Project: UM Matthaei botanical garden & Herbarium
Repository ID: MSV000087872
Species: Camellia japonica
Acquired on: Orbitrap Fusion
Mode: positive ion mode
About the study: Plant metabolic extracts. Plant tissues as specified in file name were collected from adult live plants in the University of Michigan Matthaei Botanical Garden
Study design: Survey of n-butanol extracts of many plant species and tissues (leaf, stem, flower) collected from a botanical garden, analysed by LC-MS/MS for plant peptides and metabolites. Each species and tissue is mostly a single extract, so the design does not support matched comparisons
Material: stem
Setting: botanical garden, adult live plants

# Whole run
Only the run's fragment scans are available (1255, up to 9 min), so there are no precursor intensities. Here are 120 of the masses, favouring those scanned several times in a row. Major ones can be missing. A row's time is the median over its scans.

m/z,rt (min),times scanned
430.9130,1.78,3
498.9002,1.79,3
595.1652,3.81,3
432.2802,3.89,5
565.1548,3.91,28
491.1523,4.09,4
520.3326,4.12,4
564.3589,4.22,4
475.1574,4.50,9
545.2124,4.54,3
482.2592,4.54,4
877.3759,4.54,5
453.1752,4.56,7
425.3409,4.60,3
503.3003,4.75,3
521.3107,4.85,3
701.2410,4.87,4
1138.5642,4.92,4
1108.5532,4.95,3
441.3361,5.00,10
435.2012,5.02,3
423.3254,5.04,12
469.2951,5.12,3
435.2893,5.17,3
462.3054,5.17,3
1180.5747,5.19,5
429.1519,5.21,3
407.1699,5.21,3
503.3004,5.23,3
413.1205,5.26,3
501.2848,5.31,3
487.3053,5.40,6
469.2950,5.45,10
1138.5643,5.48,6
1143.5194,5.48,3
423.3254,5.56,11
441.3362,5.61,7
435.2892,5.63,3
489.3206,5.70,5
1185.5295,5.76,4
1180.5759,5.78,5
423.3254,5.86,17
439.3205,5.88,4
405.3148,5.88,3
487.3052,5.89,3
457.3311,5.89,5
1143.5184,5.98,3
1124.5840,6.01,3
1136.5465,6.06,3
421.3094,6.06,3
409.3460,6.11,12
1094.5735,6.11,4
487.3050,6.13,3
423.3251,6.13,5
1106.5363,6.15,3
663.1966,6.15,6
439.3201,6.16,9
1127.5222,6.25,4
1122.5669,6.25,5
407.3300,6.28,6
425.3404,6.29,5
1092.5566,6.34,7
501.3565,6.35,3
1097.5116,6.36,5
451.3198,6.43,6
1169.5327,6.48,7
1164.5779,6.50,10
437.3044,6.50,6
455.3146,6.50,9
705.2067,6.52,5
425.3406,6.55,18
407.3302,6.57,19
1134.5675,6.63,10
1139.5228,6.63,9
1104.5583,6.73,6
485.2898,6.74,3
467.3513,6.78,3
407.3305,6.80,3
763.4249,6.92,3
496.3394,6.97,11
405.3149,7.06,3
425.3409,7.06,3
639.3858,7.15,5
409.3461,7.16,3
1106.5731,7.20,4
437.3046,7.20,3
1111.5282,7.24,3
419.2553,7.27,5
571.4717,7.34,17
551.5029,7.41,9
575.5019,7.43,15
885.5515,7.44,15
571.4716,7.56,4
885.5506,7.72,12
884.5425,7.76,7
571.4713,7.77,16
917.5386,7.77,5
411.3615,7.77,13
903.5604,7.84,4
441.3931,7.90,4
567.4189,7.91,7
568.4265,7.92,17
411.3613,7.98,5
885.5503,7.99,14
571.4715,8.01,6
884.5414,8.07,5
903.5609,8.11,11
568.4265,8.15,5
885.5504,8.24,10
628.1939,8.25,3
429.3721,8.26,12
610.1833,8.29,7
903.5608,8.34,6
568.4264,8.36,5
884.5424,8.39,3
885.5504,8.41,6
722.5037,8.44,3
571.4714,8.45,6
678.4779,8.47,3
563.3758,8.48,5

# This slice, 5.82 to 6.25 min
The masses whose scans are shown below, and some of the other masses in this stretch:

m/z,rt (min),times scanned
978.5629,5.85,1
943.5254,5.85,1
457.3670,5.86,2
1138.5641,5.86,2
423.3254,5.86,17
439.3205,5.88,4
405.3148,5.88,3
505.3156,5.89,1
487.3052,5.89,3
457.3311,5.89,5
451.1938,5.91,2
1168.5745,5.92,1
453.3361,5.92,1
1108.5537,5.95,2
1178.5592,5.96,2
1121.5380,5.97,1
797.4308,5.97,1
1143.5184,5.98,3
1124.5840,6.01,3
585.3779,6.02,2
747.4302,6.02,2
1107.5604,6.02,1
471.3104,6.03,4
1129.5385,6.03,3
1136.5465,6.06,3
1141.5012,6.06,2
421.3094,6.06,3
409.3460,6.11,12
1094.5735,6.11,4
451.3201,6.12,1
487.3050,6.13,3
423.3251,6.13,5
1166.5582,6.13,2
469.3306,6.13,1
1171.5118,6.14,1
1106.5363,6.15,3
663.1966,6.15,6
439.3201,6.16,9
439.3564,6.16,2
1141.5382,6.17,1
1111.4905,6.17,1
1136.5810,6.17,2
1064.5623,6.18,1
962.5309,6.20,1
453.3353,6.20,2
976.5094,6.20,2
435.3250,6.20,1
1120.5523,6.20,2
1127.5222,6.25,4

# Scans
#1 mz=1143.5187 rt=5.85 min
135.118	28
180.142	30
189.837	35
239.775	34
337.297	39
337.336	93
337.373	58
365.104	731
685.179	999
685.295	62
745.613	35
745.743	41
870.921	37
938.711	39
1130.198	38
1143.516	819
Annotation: Likely formula C53H84O25 ([M+Na]+, ion C53H84NaO25+). Another ion of the same compound would help confirm this. Estimated probability 0.91.
Peaks:
- m/z 365.104 C12H22NaO11+
- m/z 685.179 C24H38NaO21+
- m/z 685.295 C29H49O18+
- m/z 1143.516 precursor

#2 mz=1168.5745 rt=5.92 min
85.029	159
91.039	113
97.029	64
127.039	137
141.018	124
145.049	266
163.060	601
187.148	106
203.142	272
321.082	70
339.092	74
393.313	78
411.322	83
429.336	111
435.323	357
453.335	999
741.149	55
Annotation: [M+NH4]+ of C54H86O26; a weak lead is CC1(CO)CCC2(C(=O)OC3OC(COC4OC(CO)C(O)C(O)C4O)C(O)C(OC4OC(CO)C(O)C(O)C4O)C3O)CCC3(C)C(=CCC4C5(C)CCC(OC6OC(CO)C(O)C(O)C6O)C(C)(C(=O)O)C5CCC43C)C2C1 or something close to it. Estimated probability 0.51.
Peaks:
- m/z 85.029 C4H5O2+
- m/z 91.039 C3H7O3+
- m/z 97.029 C5H5O2+
- m/z 127.039 C6H7O3+
- m/z 141.018 C6H5O4+
- m/z 145.049 C6H9O4+
- m/z 163.060 C6H11O5+
- m/z 187.148 C14H19+
- m/z 203.142 C14H19O+
- m/z 321.082 C12H17O10+
- m/z 339.092 C12H19O11+
- m/z 429.336 C28H45O3+
- m/z 453.335 C30H45O3+
Candidates for C54H86O26 [M+NH4]+, with the chance of each:
- CC1(CO)CCC2(C(=O)OC3OC(COC4OC(CO)C(O)C(O)C4O)C(O)C(OC4OC(CO)C(O)C(O)C4O)C3O)CCC3(C)C(=CCC4C5(C)CCC(OC6OC(CO)C(O)C(O)C6O)C(C)(C(=O)O)C5CCC43C)C2C1: 14%
- CC1(C)CCC2(C(=O)OC3OC(COC4OC(CO)C(O)C(O)C4OC4OC(CO)C(O)C(O)C4O)C(O)C(OC4OC(CO)C(O)C(O)C4O)C3O)C(O)CC3(C)C(=CCC4C5(C)CCC(O)C(C)(C(=O)O)C5CCC43C)C2C1: 10%
- not listed: 76%

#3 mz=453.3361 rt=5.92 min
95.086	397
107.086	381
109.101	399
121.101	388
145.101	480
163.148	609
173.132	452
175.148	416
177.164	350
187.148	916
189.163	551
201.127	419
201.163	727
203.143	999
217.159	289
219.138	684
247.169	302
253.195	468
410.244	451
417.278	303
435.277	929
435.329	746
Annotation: Composition C30H45O3+; not identified further. Estimated probability 0.98.
Peaks:
- m/z 95.086 C7H11+
- m/z 107.086 C8H11+
- m/z 109.101 C8H13+
- m/z 121.101 C9H13+
- m/z 145.101 C11H13+
- m/z 163.148 C12H19+
- m/z 173.132 C13H17+
- m/z 175.148 C13H19+
- m/z 177.164 C13H21+
- m/z 187.148 C14H19+
- m/z 189.163 C14H21+
- m/z 201.127 C14H17O+
- m/z 201.163 C15H21+
- m/z 203.143 C14H19O+
- m/z 217.159 C15H21O+
- m/z 219.138 C14H19O2+
- m/z 247.169 C16H23O2+
- m/z 253.195 C19H25+

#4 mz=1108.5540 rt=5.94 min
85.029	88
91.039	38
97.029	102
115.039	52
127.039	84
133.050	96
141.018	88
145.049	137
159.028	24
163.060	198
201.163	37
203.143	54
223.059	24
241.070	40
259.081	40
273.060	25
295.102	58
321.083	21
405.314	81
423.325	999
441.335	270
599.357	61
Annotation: Likely formula C52H82O24 ([M+NH4]+, ion C52H86NO24+). Estimated probability 0.97.
Peaks:
- m/z 85.029 C4H5O2+
- m/z 97.029 C5H5O2+
- m/z 115.039 C5H7O3+
- m/z 127.039 C6H7O3+
- m/z 133.050 C5H9O4+
- m/z 141.018 C6H5O4+
- m/z 145.049 C6H9O4+
- m/z 163.060 C6H11O5+
- m/z 203.143 C14H19O+
- m/z 241.070 C11H13O6+
- m/z 295.102 C11H19O9+
- m/z 405.314 C29H41O+
- m/z 423.325 C29H43O2+
- m/z 441.335 C29H45O3+

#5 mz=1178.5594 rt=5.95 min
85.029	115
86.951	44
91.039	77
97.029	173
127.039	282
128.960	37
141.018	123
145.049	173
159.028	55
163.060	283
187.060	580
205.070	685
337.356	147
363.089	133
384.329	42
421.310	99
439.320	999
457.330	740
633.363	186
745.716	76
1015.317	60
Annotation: Likely formula C55H84O26 ([M+NH4]+, ion C55H88NO26+). Estimated probability 0.98.
Peaks:
- m/z 85.029 C4H5O2+
- m/z 91.039 C3H7O3+
- m/z 97.029 C5H5O2+
- m/z 127.039 C6H7O3+
- m/z 141.018 C6H5O4+
- m/z 145.049 C6H9O4+
- m/z 159.028 C6H7O5+
- m/z 163.060 C6H11O5+
- m/z 187.060 C8H11O5+
- m/z 205.070 C8H13O6+
- m/z 363.089 C24H13NO3+•
- m/z 421.310 C29H41O2+
- m/z 439.320 C29H43O3+
- m/z 457.330 C29H45O4+

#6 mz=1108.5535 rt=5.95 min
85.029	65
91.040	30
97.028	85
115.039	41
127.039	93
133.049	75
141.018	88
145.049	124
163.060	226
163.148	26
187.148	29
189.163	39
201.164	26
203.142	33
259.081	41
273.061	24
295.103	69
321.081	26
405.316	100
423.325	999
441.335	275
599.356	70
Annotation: Likely formula C52H82O24 ([M+NH4]+, ion C52H86NO24+). Estimated probability 0.97.
Peaks:
- m/z 85.029 C4H5O2+
- m/z 97.028 C5H5O2+
- m/z 115.039 C5H7O3+
- m/z 127.039 C6H7O3+
- m/z 133.049 C5H9O4+
- m/z 141.018 C6H5O4+
- m/z 145.049 C6H9O4+
- m/z 163.060 C6H11O5+
- m/z 259.081 C11H15O7+
- m/z 295.103 C11H19O9+
- m/z 405.316 C29H41O+
- m/z 423.325 C29H43O2+
- m/z 441.335 C29H45O3+

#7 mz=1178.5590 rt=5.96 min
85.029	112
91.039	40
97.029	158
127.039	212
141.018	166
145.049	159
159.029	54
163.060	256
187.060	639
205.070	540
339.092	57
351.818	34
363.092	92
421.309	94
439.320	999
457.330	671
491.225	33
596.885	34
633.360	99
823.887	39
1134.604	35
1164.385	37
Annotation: Likely formula C55H84O26 ([M+NH4]+, ion C55H88NO26+). Estimated probability 0.98.
Peaks:
- m/z 85.029 C4H5O2+
- m/z 97.029 C5H5O2+
- m/z 127.039 C6H7O3+
- m/z 141.018 C6H5O4+
- m/z 145.049 C6H9O4+
- m/z 159.029 C6H7O5+
- m/z 163.060 C6H11O5+
- m/z 187.060 C8H11O5+
- m/z 205.070 C8H13O6+
- m/z 339.092 C12H19O11+
- m/z 363.092 C14H19O11+
- m/z 421.309 C29H41O2+
- m/z 439.320 C29H43O3+
- m/z 457.330 C29H45O4+

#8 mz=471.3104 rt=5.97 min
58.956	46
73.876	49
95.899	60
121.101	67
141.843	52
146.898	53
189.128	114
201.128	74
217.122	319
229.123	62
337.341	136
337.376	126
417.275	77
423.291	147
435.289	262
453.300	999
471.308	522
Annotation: Composition C29H43O5+; not identified further. Estimated probability 0.97.
Peaks:
- m/z 121.101 C9H13+
- m/z 189.128 C13H17O+
- m/z 201.128 C14H17O+
- m/z 217.122 C14H17O2+
- m/z 229.123 C15H17O2+
- m/z 423.291 C28H39O3+ loss of CH4O2
- m/z 435.289 C29H39O3+ loss of 2 H2O
- m/z 453.300 C29H41O4+ loss of H2O
- m/z 471.308 precursor

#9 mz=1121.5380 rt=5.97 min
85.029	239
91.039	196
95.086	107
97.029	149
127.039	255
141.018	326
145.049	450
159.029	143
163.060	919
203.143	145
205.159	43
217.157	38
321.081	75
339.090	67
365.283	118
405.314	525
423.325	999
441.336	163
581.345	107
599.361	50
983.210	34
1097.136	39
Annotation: Comes out with scan 1, and together they fit one molecule, C53H84O25, as [M+Na]+ there and [M+H]+ here. So this ion is probably C53H85O25+.
Peaks:
- m/z 85.029 C4H5O2+
- m/z 91.039 C3H7O3+
- m/z 95.086 C7H11+
- m/z 97.029 C5H5O2+
- m/z 127.039 C6H7O3+
- m/z 141.018 C6H5O4+
- m/z 145.049 C6H9O4+
- m/z 159.029 C6H7O5+
- m/z 163.060 C6H11O5+
- m/z 203.143 C14H19O+
- m/z 205.159 C14H21O+
- m/z 321.081 C12H17O10+
- m/z 365.283 C26H37O+
- m/z 405.314 C29H41O+
- m/z 423.325 C29H43O2+
- m/z 441.336 C29H45O3+

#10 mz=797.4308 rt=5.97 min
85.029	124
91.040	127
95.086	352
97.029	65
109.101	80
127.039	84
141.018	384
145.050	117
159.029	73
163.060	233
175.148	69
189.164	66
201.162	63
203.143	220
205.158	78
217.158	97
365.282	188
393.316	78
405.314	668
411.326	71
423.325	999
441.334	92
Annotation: Best ion formula, uncertain: C41H65O15+. Estimated probability 0.84.
Peaks:
- m/z 85.029 C4H5O2+
- m/z 91.040 C3H7O3+
- m/z 95.086 C7H11+
- m/z 97.029 C5H5O2+
- m/z 109.101 C8H13+
- m/z 127.039 C6H7O3+
- m/z 141.018 C6H5O4+
- m/z 145.050 C6H9O4+
- m/z 159.029 C6H7O5+
- m/z 163.060 C6H11O5+
- m/z 175.148 C13H19+
- m/z 189.164 C14H21+
- m/z 203.143 C14H19O+
- m/z 205.158 C14H21O+
- m/z 217.158 C15H21O+
- m/z 393.316 C28H41O+
- m/z 405.314 C29H41O+
- m/z 411.326 C28H43O2+
- m/z 423.325 C29H43O2+

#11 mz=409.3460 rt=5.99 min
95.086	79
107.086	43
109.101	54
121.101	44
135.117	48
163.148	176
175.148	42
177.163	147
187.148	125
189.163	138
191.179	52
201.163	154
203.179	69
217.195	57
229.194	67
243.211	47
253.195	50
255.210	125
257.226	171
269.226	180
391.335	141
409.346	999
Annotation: Composition C29H45O+; not identified further. Estimated probability 1.00.
Peaks:
- m/z 95.086 C7H11+
- m/z 107.086 C8H11+
- m/z 109.101 C8H13+
- m/z 121.101 C9H13+
- m/z 135.117 C10H15+
- m/z 163.148 C12H19+
- m/z 175.148 C13H19+
- m/z 177.163 C13H21+
- m/z 187.148 C14H19+
- m/z 189.163 C14H21+
- m/z 191.179 C14H23+
- m/z 201.163 C15H21+
- m/z 203.179 C15H23+
- m/z 217.195 C16H25+ loss of C13H20O
- m/z 229.194 C17H25+ loss of C12H20O
- m/z 243.211 C18H27+ loss of C11H18O
- m/z 253.195 C19H25+ loss of C10H20O
- m/z 255.210 C19H27+ loss of C10H18O
- m/z 257.226 C19H29+ loss of C10H16O
- m/z 269.226 C20H29+ loss of C9H16O
- m/z 391.335 C29H43+ loss of H2O
- m/z 409.346 precursor

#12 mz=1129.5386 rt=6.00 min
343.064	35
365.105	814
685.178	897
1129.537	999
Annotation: Best ion formula, uncertain: C53H86NaO24+. Estimated probability 0.81.
Peaks:
- m/z 365.105 C12H22NaO11+
- m/z 685.178 C24H38NaO21+
- m/z 1129.537 precursor

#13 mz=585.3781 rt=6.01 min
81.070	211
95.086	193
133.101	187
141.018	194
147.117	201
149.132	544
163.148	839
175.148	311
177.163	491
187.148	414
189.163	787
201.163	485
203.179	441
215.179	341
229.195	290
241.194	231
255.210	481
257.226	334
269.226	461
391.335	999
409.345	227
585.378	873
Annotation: Composition C35H53O7+; not identified further. Estimated probability 0.99.
Peaks:
- m/z 81.070 C6H9+
- m/z 95.086 C7H11+
- m/z 133.101 C10H13+
- m/z 141.018 C6H5O4+
- m/z 147.117 C11H15+
- m/z 149.132 C11H17+
- m/z 163.148 C12H19+
- m/z 175.148 C13H19+
- m/z 177.163 C13H21+
- m/z 187.148 C14H19+
- m/z 189.163 C14H21+
- m/z 201.163 C15H21+
- m/z 203.179 C15H23+
- m/z 215.179 C16H23+
- m/z 229.195 C17H25+
- m/z 241.194 C18H25+
- m/z 255.210 C19H27+
- m/z 257.226 C19H29+
- m/z 269.226 C20H29+
- m/z 391.335 C29H43+ loss of C6H10O7
- m/z 585.378 precursor

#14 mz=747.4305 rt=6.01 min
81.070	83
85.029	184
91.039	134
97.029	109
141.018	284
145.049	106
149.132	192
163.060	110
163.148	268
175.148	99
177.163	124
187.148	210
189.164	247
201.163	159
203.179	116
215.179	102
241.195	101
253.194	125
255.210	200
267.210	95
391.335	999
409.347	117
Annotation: Composition C41H63O12+; not identified further. Estimated probability 0.92.
Peaks:
- m/z 81.070 C6H9+
- m/z 85.029 C4H5O2+
- m/z 91.039 C3H7O3+
- m/z 97.029 C5H5O2+
- m/z 141.018 C6H5O4+
- m/z 145.049 C6H9O4+
- m/z 149.132 C11H17+
- m/z 163.060 C6H11O5+
- m/z 163.148 C12H19+
- m/z 175.148 C13H19+
- m/z 177.163 C13H21+
- m/z 187.148 C14H19+
- m/z 189.164 C14H21+
- m/z 201.163 C15H21+
- m/z 203.179 C15H23+
- m/z 215.179 C16H23+
- m/z 241.195 C18H25+
- m/z 253.194 C19H25+
- m/z 255.210 C19H27+
- m/z 267.210 C20H27+
- m/z 391.335 C29H43+
- m/z 409.347 C29H45O+

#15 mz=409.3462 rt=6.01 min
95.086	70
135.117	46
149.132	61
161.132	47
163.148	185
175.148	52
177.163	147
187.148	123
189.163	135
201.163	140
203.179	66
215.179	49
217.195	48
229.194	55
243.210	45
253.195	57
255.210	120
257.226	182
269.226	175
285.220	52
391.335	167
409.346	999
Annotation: Composition C29H45O+; not identified further. Estimated probability 1.00.
Peaks:
- m/z 95.086 C7H11+
- m/z 135.117 C10H15+
- m/z 149.132 C11H17+
- m/z 161.132 C12H17+
- m/z 163.148 C12H19+
- m/z 175.148 C13H19+
- m/z 177.163 C13H21+
- m/z 187.148 C14H19+
- m/z 189.163 C14H21+
- m/z 201.163 C15H21+
- m/z 203.179 C15H23+
- m/z 215.179 C16H23+ loss of C13H22O
- m/z 217.195 C16H25+ loss of C13H20O
- m/z 229.194 C17H25+ loss of C12H20O
- m/z 243.210 C18H27+ loss of C11H18O
- m/z 253.195 C19H25+ loss of C10H20O
- m/z 255.210 C19H27+ loss of C10H18O
- m/z 257.226 C19H29+ loss of C10H16O
- m/z 269.226 C20H29+ loss of C9H16O
- m/z 285.220 C20H29O+ loss of C9H16
- m/z 391.335 C29H43+ loss of H2O
- m/z 409.346 precursor

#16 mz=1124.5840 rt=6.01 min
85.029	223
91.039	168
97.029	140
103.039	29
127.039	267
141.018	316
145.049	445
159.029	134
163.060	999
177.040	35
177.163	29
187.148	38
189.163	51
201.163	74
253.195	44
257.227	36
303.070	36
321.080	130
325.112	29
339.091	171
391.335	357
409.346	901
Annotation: [M+NH4]+ of C53H86O24; a weak lead is Camellioside E, CC1(C)CCC2(O)C(O)CC3(C)C(=CCC4C5(C)CCC(OC6OC(C(=O)O)C(O)C(OC7OC(CO)C(O)C(O)C7OC7OC(CO)C(O)C(O)C7O)C6OC6OC(CO)C(O)C(O)C6O)C(C)(C)C5CCC43C)C2C1 or something close to it. Estimated probability 0.51.
Peaks:
- m/z 85.029 C4H5O2+
- m/z 91.039 C3H7O3+
- m/z 97.029 C5H5O2+
- m/z 127.039 C6H7O3+
- m/z 141.018 C6H5O4+
- m/z 145.049 C6H9O4+
- m/z 159.029 C6H7O5+
- m/z 163.060 C6H11O5+
- m/z 189.163 C14H21+
- m/z 201.163 C15H21+
- m/z 253.195 C19H25+
- m/z 321.080 C12H17O10+
- m/z 339.091 C12H19O11+
- m/z 391.335 C29H43+
- m/z 409.346 C29H45O+
Candidates for C53H86O24 [M+NH4]+, with the chance of each:
- Camellioside E, CC1(C)CCC2(O)C(O)CC3(C)C(=CCC4C5(C)CCC(OC6OC(C(=O)O)C(O)C(OC7OC(CO)C(O)C(O)C7OC7OC(CO)C(O)C(O)C7O)C6OC6OC(CO)C(O)C(O)C6O)C(C)(C)C5CCC43C)C2C1: 8%
- CC1(C)CC2C3=CCC4C5(C)CCC(OC6OC(C(=O)O)C(O)C(O)C6OC6OC(CO)C(O)C(O)C6OC6OC(CO)C(O)C(O)C6O)C(C)(CO)C5CCC4(C)C3(C)CCC2(C)C(OC2OCC(O)C(O)C2O)C1O: 5%
- Soyasaponin A2, CC1(C)CC2C3=CCC4C5(C)CCC(OC6OC(C(=O)O)C(O)C(O)C6OC6OC(CO)C(O)C(O)C6O)C(C)(CO)C5CCC4(C)C3(C)CCC2(C)C(OC2OCC(O)C(OC3OC(CO)C(O)C(O)C3O)C2O)C1O: 3%
- not listed: 84%

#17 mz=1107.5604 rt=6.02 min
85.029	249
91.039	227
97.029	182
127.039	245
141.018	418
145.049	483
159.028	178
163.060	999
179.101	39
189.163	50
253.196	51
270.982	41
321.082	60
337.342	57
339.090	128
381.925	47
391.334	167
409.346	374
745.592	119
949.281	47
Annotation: Comes out with scan 16, and the two masses fit one molecule, C53H86O24, as [M+NH4]+ there and [M+H]+ here. Without that clue: [M+H]+ of C53H86O24; a weak lead is CC1(C)CCC2(C(=O)OC3OC(COC4OCC(O)C(O)C4O)C(O)C(OC4OC(CO)C(O)C(O)C4O)C3OC3OC(CO)C(O)C(O)C3O)CCC3(C)C(=CCC4C5(C)CC(O)C(O)C(C)(CO)C5CCC43C)C2C1 or something close to it. Estimated probability 0.51. Likely class: Prenol lipids. This scan alone may not settle the call.
Peaks:
- m/z 85.029 C4H5O2+
- m/z 91.039 C3H7O3+
- m/z 97.029 C5H5O2+
- m/z 127.039 C6H7O3+
- m/z 141.018 C6H5O4+
- m/z 145.049 C6H9O4+
- m/z 159.028 C6H7O5+
- m/z 163.060 C6H11O5+
- m/z 189.163 C14H21+
- m/z 253.196 C19H25+
- m/z 321.082 C12H17O10+
- m/z 409.346 C29H45O+

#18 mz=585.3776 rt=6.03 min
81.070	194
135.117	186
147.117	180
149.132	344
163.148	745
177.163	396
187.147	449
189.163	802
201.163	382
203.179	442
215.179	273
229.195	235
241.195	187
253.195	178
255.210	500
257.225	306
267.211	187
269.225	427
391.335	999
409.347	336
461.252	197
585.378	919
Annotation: Composition C35H53O7+; not identified further. Estimated probability 0.99.
Peaks:
- m/z 81.070 C6H9+
- m/z 135.117 C10H15+
- m/z 147.117 C11H15+
- m/z 149.132 C11H17+
- m/z 163.148 C12H19+
- m/z 177.163 C13H21+
- m/z 187.147 C14H19+
- m/z 189.163 C14H21+
- m/z 201.163 C15H21+
- m/z 203.179 C15H23+
- m/z 215.179 C16H23+
- m/z 229.195 C17H25+
- m/z 241.195 C18H25+
- m/z 253.195 C19H25+
- m/z 255.210 C19H27+
- m/z 257.225 C19H29+
- m/z 267.211 C20H27+
- m/z 391.335 C29H43+ loss of C6H10O7
- m/z 409.347 C29H45O+ loss of C6H8O6
- m/z 461.252 C26H37O7+ loss of C9H16
- m/z 585.378 precursor

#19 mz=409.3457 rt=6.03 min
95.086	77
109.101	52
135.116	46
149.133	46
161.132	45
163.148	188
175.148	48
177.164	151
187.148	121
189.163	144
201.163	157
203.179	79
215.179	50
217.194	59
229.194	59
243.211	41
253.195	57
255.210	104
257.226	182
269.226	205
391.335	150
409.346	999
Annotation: Composition C29H45O+; not identified further. Estimated probability 1.00.
Peaks:
- m/z 95.086 C7H11+
- m/z 109.101 C8H13+
- m/z 135.116 C10H15+
- m/z 149.133 C11H17+
- m/z 161.132 C12H17+
- m/z 163.148 C12H19+
- m/z 175.148 C13H19+
- m/z 177.164 C13H21+
- m/z 187.148 C14H19+
- m/z 189.163 C14H21+
- m/z 201.163 C15H21+
- m/z 203.179 C15H23+
- m/z 215.179 C16H23+ loss of C13H22O
- m/z 217.194 C16H25+ loss of C13H20O
- m/z 229.194 C17H25+ loss of C12H20O
- m/z 243.211 C18H27+ loss of C11H18O
- m/z 253.195 C19H25+ loss of C10H20O
- m/z 255.210 C19H27+ loss of C10H18O
- m/z 257.226 C19H29+ loss of C10H16O
- m/z 269.226 C20H29+ loss of C9H16O
- m/z 391.335 C29H43+ loss of H2O
- m/z 409.346 precursor

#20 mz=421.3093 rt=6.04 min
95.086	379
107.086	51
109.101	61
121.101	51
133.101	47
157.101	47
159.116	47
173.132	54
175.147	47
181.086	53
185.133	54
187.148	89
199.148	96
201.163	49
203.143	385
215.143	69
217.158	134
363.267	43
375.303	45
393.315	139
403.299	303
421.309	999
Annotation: Composition C29H41O2+; not identified further. May be an in-source fragment. Estimated probability 0.99.
Peaks:
- m/z 95.086 C7H11+
- m/z 107.086 C8H11+
- m/z 109.101 C8H13+
- m/z 121.101 C9H13+
- m/z 133.101 C10H13+
- m/z 157.101 C12H13+
- m/z 159.116 C12H15+
- m/z 173.132 C13H17+
- m/z 175.147 C13H19+
- m/z 185.133 C14H17+
- m/z 187.148 C14H19+
- m/z 199.148 C15H19+
- m/z 201.163 C15H21+
- m/z 203.143 C14H19O+
- m/z 215.143 C15H19O+
- m/z 217.158 C15H21O+
- m/z 363.267 C26H35O+ loss of C3H6O
- m/z 393.315 C28H41O+ loss of CO
- m/z 403.299 C29H39O+ loss of H2O
- m/z 421.309 precursor

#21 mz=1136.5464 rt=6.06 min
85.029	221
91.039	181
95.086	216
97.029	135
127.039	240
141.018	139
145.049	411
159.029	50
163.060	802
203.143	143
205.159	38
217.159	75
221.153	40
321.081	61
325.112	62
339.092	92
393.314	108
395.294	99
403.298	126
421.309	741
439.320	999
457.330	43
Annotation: Best ion formula, uncertain: C51H87NNaO25+. Another ion of the same compound would help confirm this. Estimated probability 0.85.
Peaks:
- m/z 85.029 C4H5O2+
- m/z 91.039 C3H7O3+
- m/z 95.086 C7H11+
- m/z 97.029 C5H5O2+
- m/z 127.039 C6H7O3+
- m/z 141.018 C6H5O4+
- m/z 145.049 C6H9O4+
- m/z 159.029 C6H7O5+
- m/z 163.060 C6H11O5+
- m/z 203.143 C14H19O+
- m/z 217.159 C15H21O+
- m/z 221.153 C14H21O2+

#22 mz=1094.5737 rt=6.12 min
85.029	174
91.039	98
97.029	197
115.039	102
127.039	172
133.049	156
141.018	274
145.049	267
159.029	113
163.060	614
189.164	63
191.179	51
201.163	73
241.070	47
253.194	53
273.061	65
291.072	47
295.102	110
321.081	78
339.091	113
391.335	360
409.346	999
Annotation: Likely formula C52H84O23 ([M+NH4]+, ion C52H88NO23+). Estimated probability 0.98.
Peaks:
- m/z 85.029 C4H5O2+
- m/z 91.039 C3H7O3+
- m/z 97.029 C5H5O2+
- m/z 115.039 C5H7O3+
- m/z 127.039 C6H7O3+
- m/z 133.049 C5H9O4+
- m/z 141.018 C6H5O4+
- m/z 145.049 C6H9O4+
- m/z 159.029 C6H7O5+
- m/z 163.060 C6H11O5+
- m/z 189.164 C14H21+
- m/z 191.179 C14H23+
- m/z 201.163 C15H21+
- m/z 241.070 C11H13O6+
- m/z 273.061 C11H13O8+
- m/z 291.072 C11H15O9+
- m/z 295.102 C11H19O9+
- m/z 321.081 C12H17O10+
- m/z 339.091 C12H19O11+
- m/z 391.335 C29H43+
- m/z 409.346 C29H45O+

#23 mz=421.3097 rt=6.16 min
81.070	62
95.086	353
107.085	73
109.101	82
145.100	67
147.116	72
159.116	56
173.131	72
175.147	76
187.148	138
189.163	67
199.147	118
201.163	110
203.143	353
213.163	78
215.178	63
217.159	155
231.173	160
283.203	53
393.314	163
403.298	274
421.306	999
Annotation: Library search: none. Formula: undetermined. Mass differences fit CO to 393.314. Low-mass fragments fit 109.101 C8H13+, 107.085 C8H11+, 95.086 C7H11+, 81.070 C6H9+.

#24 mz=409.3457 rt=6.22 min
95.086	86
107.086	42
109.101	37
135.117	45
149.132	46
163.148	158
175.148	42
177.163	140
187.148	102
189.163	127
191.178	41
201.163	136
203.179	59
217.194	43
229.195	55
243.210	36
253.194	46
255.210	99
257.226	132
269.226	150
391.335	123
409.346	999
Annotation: Composition C29H45O+; not identified further. Estimated probability 1.00.
Peaks:
- m/z 95.086 C7H11+
- m/z 107.086 C8H11+
- m/z 109.101 C8H13+
- m/z 135.117 C10H15+
- m/z 149.132 C11H17+
- m/z 163.148 C12H19+
- m/z 175.148 C13H19+
- m/z 177.163 C13H21+
- m/z 187.148 C14H19+
- m/z 189.163 C14H21+
- m/z 201.163 C15H21+
- m/z 203.179 C15H23+
- m/z 229.195 C17H25+ loss of C12H20O
- m/z 243.210 C18H27+ loss of C11H18O
- m/z 253.194 C19H25+ loss of C10H20O
- m/z 255.210 C19H27+ loss of C10H18O
- m/z 257.226 C19H29+ loss of C10H16O
- m/z 269.226 C20H29+ loss of C9H16O
- m/z 391.335 C29H43+ loss of H2O
- m/z 409.346 precursor

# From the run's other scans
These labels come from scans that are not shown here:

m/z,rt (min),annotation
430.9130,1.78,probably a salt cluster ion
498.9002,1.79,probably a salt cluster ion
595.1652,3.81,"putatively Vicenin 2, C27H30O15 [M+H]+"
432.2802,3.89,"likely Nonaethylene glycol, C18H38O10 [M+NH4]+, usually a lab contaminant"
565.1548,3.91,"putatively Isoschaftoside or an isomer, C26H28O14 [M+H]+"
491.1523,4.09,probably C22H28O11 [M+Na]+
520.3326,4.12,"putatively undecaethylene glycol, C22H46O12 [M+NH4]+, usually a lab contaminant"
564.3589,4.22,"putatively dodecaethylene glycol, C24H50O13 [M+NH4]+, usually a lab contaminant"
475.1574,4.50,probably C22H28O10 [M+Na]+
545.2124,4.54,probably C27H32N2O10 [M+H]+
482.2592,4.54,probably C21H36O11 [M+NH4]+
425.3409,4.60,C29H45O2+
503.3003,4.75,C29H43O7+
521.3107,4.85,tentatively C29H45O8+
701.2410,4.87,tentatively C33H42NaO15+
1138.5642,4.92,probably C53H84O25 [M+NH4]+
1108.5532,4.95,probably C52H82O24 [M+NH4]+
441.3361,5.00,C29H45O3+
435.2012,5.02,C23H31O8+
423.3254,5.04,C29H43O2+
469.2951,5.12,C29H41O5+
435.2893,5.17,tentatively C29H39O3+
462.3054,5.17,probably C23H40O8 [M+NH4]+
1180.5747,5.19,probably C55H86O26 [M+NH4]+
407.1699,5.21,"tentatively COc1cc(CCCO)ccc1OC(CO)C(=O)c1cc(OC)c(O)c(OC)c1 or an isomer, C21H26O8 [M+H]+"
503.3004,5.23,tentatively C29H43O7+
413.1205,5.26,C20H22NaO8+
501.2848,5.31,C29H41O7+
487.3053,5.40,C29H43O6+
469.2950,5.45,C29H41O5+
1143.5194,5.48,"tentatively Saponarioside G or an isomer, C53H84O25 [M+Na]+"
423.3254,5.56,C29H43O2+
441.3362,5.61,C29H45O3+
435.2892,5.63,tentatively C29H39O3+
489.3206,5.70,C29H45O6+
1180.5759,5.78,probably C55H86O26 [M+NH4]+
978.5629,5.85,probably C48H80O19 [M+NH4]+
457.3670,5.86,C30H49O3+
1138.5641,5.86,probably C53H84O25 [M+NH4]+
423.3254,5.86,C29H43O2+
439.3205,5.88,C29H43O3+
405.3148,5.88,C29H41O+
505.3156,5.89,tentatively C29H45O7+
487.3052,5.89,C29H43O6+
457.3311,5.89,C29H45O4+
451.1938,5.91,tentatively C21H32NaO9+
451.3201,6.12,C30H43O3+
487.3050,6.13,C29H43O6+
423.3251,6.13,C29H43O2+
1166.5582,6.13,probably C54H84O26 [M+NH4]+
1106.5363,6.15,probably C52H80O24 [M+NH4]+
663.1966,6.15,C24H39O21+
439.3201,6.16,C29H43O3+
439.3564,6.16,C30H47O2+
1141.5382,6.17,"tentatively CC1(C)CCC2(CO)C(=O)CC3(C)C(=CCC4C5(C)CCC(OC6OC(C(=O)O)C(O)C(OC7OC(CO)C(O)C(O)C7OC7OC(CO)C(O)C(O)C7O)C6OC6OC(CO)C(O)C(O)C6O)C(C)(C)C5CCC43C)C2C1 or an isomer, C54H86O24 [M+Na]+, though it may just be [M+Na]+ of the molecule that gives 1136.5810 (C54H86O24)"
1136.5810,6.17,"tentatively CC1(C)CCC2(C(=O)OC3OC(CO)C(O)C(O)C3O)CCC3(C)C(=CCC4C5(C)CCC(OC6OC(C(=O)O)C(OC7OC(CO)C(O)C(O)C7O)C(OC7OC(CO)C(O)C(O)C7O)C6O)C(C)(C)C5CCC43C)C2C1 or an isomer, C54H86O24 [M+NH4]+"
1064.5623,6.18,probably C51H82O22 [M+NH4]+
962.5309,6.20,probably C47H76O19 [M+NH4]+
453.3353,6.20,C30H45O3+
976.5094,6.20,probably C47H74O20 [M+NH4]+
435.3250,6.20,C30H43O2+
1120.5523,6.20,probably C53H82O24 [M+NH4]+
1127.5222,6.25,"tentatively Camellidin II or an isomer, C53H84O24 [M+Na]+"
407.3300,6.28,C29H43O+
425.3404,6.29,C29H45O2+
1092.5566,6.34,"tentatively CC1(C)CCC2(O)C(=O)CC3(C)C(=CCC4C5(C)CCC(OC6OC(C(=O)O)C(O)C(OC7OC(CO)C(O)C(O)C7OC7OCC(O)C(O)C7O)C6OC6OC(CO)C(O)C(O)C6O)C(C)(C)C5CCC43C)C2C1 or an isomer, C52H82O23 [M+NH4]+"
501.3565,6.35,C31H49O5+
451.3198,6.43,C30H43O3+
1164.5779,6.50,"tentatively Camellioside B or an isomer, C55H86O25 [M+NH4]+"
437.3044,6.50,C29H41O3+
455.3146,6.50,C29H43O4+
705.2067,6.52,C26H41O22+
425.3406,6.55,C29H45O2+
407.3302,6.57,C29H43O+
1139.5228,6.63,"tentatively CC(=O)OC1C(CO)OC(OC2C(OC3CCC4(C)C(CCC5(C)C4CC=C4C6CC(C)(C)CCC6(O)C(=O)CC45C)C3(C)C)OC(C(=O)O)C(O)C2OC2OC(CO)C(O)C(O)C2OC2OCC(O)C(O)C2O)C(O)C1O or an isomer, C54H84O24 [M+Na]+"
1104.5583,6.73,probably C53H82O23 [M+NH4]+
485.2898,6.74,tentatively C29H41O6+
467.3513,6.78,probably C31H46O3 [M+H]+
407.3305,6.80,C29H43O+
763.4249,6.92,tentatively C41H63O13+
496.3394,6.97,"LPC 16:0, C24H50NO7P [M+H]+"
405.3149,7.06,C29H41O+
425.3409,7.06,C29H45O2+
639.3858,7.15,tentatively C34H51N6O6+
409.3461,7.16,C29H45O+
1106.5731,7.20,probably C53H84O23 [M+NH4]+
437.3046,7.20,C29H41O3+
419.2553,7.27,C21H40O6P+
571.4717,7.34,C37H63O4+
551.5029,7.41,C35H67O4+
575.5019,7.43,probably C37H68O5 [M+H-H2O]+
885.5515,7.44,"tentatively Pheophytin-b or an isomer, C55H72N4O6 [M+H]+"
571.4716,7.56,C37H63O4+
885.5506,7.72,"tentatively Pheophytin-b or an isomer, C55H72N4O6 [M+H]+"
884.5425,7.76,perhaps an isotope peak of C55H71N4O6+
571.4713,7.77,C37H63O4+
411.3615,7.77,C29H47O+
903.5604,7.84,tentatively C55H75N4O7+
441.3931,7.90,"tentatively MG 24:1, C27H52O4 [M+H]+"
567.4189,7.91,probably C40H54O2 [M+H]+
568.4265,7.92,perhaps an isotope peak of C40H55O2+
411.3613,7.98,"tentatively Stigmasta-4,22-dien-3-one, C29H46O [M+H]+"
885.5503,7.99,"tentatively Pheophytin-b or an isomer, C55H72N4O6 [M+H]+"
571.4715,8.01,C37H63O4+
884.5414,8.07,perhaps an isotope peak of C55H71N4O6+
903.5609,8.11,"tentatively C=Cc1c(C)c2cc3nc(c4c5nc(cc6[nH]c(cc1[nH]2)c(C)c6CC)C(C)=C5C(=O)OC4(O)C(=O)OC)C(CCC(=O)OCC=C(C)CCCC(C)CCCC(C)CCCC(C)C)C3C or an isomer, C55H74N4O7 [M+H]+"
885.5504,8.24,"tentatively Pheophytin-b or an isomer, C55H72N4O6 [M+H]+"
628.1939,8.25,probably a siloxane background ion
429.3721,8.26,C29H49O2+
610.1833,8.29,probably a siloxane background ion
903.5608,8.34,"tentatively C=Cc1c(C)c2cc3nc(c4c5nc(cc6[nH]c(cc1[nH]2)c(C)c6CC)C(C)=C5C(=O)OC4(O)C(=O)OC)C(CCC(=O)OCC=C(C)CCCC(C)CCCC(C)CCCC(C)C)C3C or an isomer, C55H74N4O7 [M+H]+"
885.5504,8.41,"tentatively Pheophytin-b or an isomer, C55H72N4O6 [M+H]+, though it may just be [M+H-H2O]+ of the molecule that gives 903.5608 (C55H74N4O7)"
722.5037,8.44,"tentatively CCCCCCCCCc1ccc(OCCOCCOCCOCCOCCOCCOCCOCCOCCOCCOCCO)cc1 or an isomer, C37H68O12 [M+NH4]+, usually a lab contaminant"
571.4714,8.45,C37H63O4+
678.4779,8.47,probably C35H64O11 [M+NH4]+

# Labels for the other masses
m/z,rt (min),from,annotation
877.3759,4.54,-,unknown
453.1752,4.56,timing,probably [M+H]+ of the molecule that gives 475.1574 (C22H28O10)
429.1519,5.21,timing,probably [M+Na]+ of the molecule that gives 407.1699 (C21H26O8)
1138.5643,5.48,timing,probably [M+NH4]+ of the molecule that gives 1143.5194 (tentatively Saponarioside G or an isomer)
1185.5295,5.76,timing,probably [M+Na]+ of the molecule that gives 1180.5759 (C55H86O26)
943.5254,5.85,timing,probably [M+H-H2O]+ of the molecule that gives 978.5629 (C48H80O19)
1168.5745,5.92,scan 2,"tentatively CC1(CO)CCC2(C(=O)OC3OC(COC4OC(CO)C(O)C(O)C4O)C(O)C(OC4OC(CO)C(O)C(O)C4O)C3O)CCC3(C)C(=CCC4C5(C)CCC(OC6OC(CO)C(O)C(O)C6O)C(C)(C(=O)O)C5CCC43C)C2C1 or an isomer, C54H86O26 [M+NH4]+"
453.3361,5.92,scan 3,C30H45O3+
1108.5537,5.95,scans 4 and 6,probably C52H82O24 [M+NH4]+
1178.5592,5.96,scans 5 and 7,probably C55H84O26 [M+NH4]+
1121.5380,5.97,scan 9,probably C53H84O25 [M+H]+
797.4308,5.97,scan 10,tentatively C41H65O15+
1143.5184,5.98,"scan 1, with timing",probably [M+Na]+ of the molecule that gives 1121.5380 (C53H84O25)
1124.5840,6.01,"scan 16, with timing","tentatively Camellioside E or an isomer, C53H86O24 [M+NH4]+, though it may just be [M+NH4]+ of the molecule that gives 1107.5604 (C53H86O24)"
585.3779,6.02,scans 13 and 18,C35H53O7+
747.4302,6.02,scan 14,C41H63O12+
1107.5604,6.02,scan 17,"tentatively CC1(C)CCC2(C(=O)OC3OC(COC4OCC(O)C(O)C4O)C(O)C(OC4OC(CO)C(O)C(O)C4O)C3OC3OC(CO)C(O)C(O)C3O)CCC3(C)C(=CCC4C5(C)CC(O)C(O)C(C)(CO)C5CCC43C)C2C1 or an isomer, C53H86O24 [M+H]+"
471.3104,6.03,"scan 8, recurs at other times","C29H43O5+ (perhaps background, or a peak's tail)"
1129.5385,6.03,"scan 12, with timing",probably [M+Na]+ of the molecule that gives 1107.5604 (C53H86O24)
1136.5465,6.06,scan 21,tentatively C51H87NNaO25+
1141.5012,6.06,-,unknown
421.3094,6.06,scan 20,C29H41O2+
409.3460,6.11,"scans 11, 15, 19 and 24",C29H45O+
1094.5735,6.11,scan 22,probably C52H84O23 [M+NH4]+
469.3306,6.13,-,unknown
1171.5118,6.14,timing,probably [M+Na]+ of the molecule that gives 1166.5582 (C54H84O26)
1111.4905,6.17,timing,probably [M+Na]+ of the molecule that gives 1106.5363 (C52H80O24)
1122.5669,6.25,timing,probably [M+NH4]+ of the molecule that gives 1127.5222 (tentatively Camellidin II or an isomer)
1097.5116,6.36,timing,probably [M+Na]+ of the molecule that gives 1092.5566 (C52H82O23)
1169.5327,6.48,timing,probably [M+Na]+ of the molecule that gives 1164.5779 (tentatively Camellioside B or an isomer)
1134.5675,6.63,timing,probably [M+NH4]+ of the molecule that gives 1139.5228 (C54H84O24)
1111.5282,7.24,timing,probably [M+Na]+ of the molecule that gives 1106.5731 (C53H84O23)
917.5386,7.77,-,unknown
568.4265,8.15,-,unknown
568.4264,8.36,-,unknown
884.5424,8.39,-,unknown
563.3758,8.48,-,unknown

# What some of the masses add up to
- At 4.50 min, 2 masses probably come from one molecule, C22H28O10: 475.1574 [M+Na]+ and 453.1752 [M+H]+.
- At 5.21 min, 2 masses probably come from one molecule, tentatively COc1cc(CCCO)ccc1OC(CO)C(=O)c1cc(OC)c(O)c(OC)c1 or an isomer (C21H26O8): 407.1699 [M+H]+ and 429.1519 [M+Na]+.
- At 5.48 min, 2 masses probably come from one molecule, tentatively Saponarioside G or an isomer (C53H84O25): 1143.5194 [M+Na]+ and 1138.5643 [M+NH4]+.
- At 5.78 min, 2 masses probably come from one molecule, C55H86O26: 1180.5759 [M+NH4]+ and 1185.5295 [M+Na]+.
- At 5.85 min, 2 masses probably come from one molecule, C48H80O19: 978.5629 [M+NH4]+ and 943.5254 [M+H-H2O]+.
- At 5.97 min, 2 masses probably come from one molecule, C53H84O25: 1121.5380 [M+H]+ and 1143.5184 [M+Na]+.
- At 6.02 min, 2 masses probably come from one molecule, tentatively CC1(C)CCC2(C(=O)OC3OC(COC4OCC(O)C(O)C4O)C(O)C(OC4OC(CO)C(O)C(O)C4O)C3OC3OC(CO)C(O)C(O)C3O)CCC3(C)C(=CCC4C5(C)CC(O)C(O)C(C)(CO)C5CCC43C)C2C1 or an isomer (C53H86O24): 1107.5604 [M+H]+ and 1129.5385 [M+Na]+.
- At 6.13 min, 2 masses probably come from one molecule, C54H84O26: 1166.5582 [M+NH4]+ and 1171.5118 [M+Na]+.
- At 6.15 min, 2 masses probably come from one molecule, C52H80O24: 1106.5363 [M+NH4]+ and 1111.4905 [M+Na]+.
- At 6.25 min, 2 masses probably come from one molecule, tentatively Camellidin II or an isomer (C53H84O24): 1127.5222 [M+Na]+ and 1122.5669 [M+NH4]+.
- At 6.34 min, 2 masses probably come from one molecule, tentatively CC1(C)CCC2(O)C(=O)CC3(C)C(=CCC4C5(C)CCC(OC6OC(C(=O)O)C(O)C(OC7OC(CO)C(O)C(O)C7OC7OCC(O)C(O)C7O)C6OC6OC(CO)C(O)C(O)C6O)C(C)(C)C5CCC43C)C2C1 or an isomer (C52H82O23): 1092.5566 [M+NH4]+ and 1097.5116 [M+Na]+.
- At 6.50 min, 2 masses probably come from one molecule, tentatively Camellioside B or an isomer (C55H86O25): 1164.5779 [M+NH4]+ and 1169.5327 [M+Na]+.
- At 6.63 min, 2 masses probably come from one molecule, tentatively CC(=O)OC1C(CO)OC(OC2C(OC3CCC4(C)C(CCC5(C)C4CC=C4C6CC(C)(C)CCC6(O)C(=O)CC45C)C3(C)C)OC(C(=O)O)C(O)C2OC2OC(CO)C(O)C(O)C2OC2OCC(O)C(O)C2O)C(O)C1O or an isomer (C54H84O24): 1139.5228 [M+Na]+ and 1134.5675 [M+NH4]+.
- At 7.20 min, 2 masses probably come from one molecule, C53H84O23: 1106.5731 [M+NH4]+ and 1111.5282 [M+Na]+.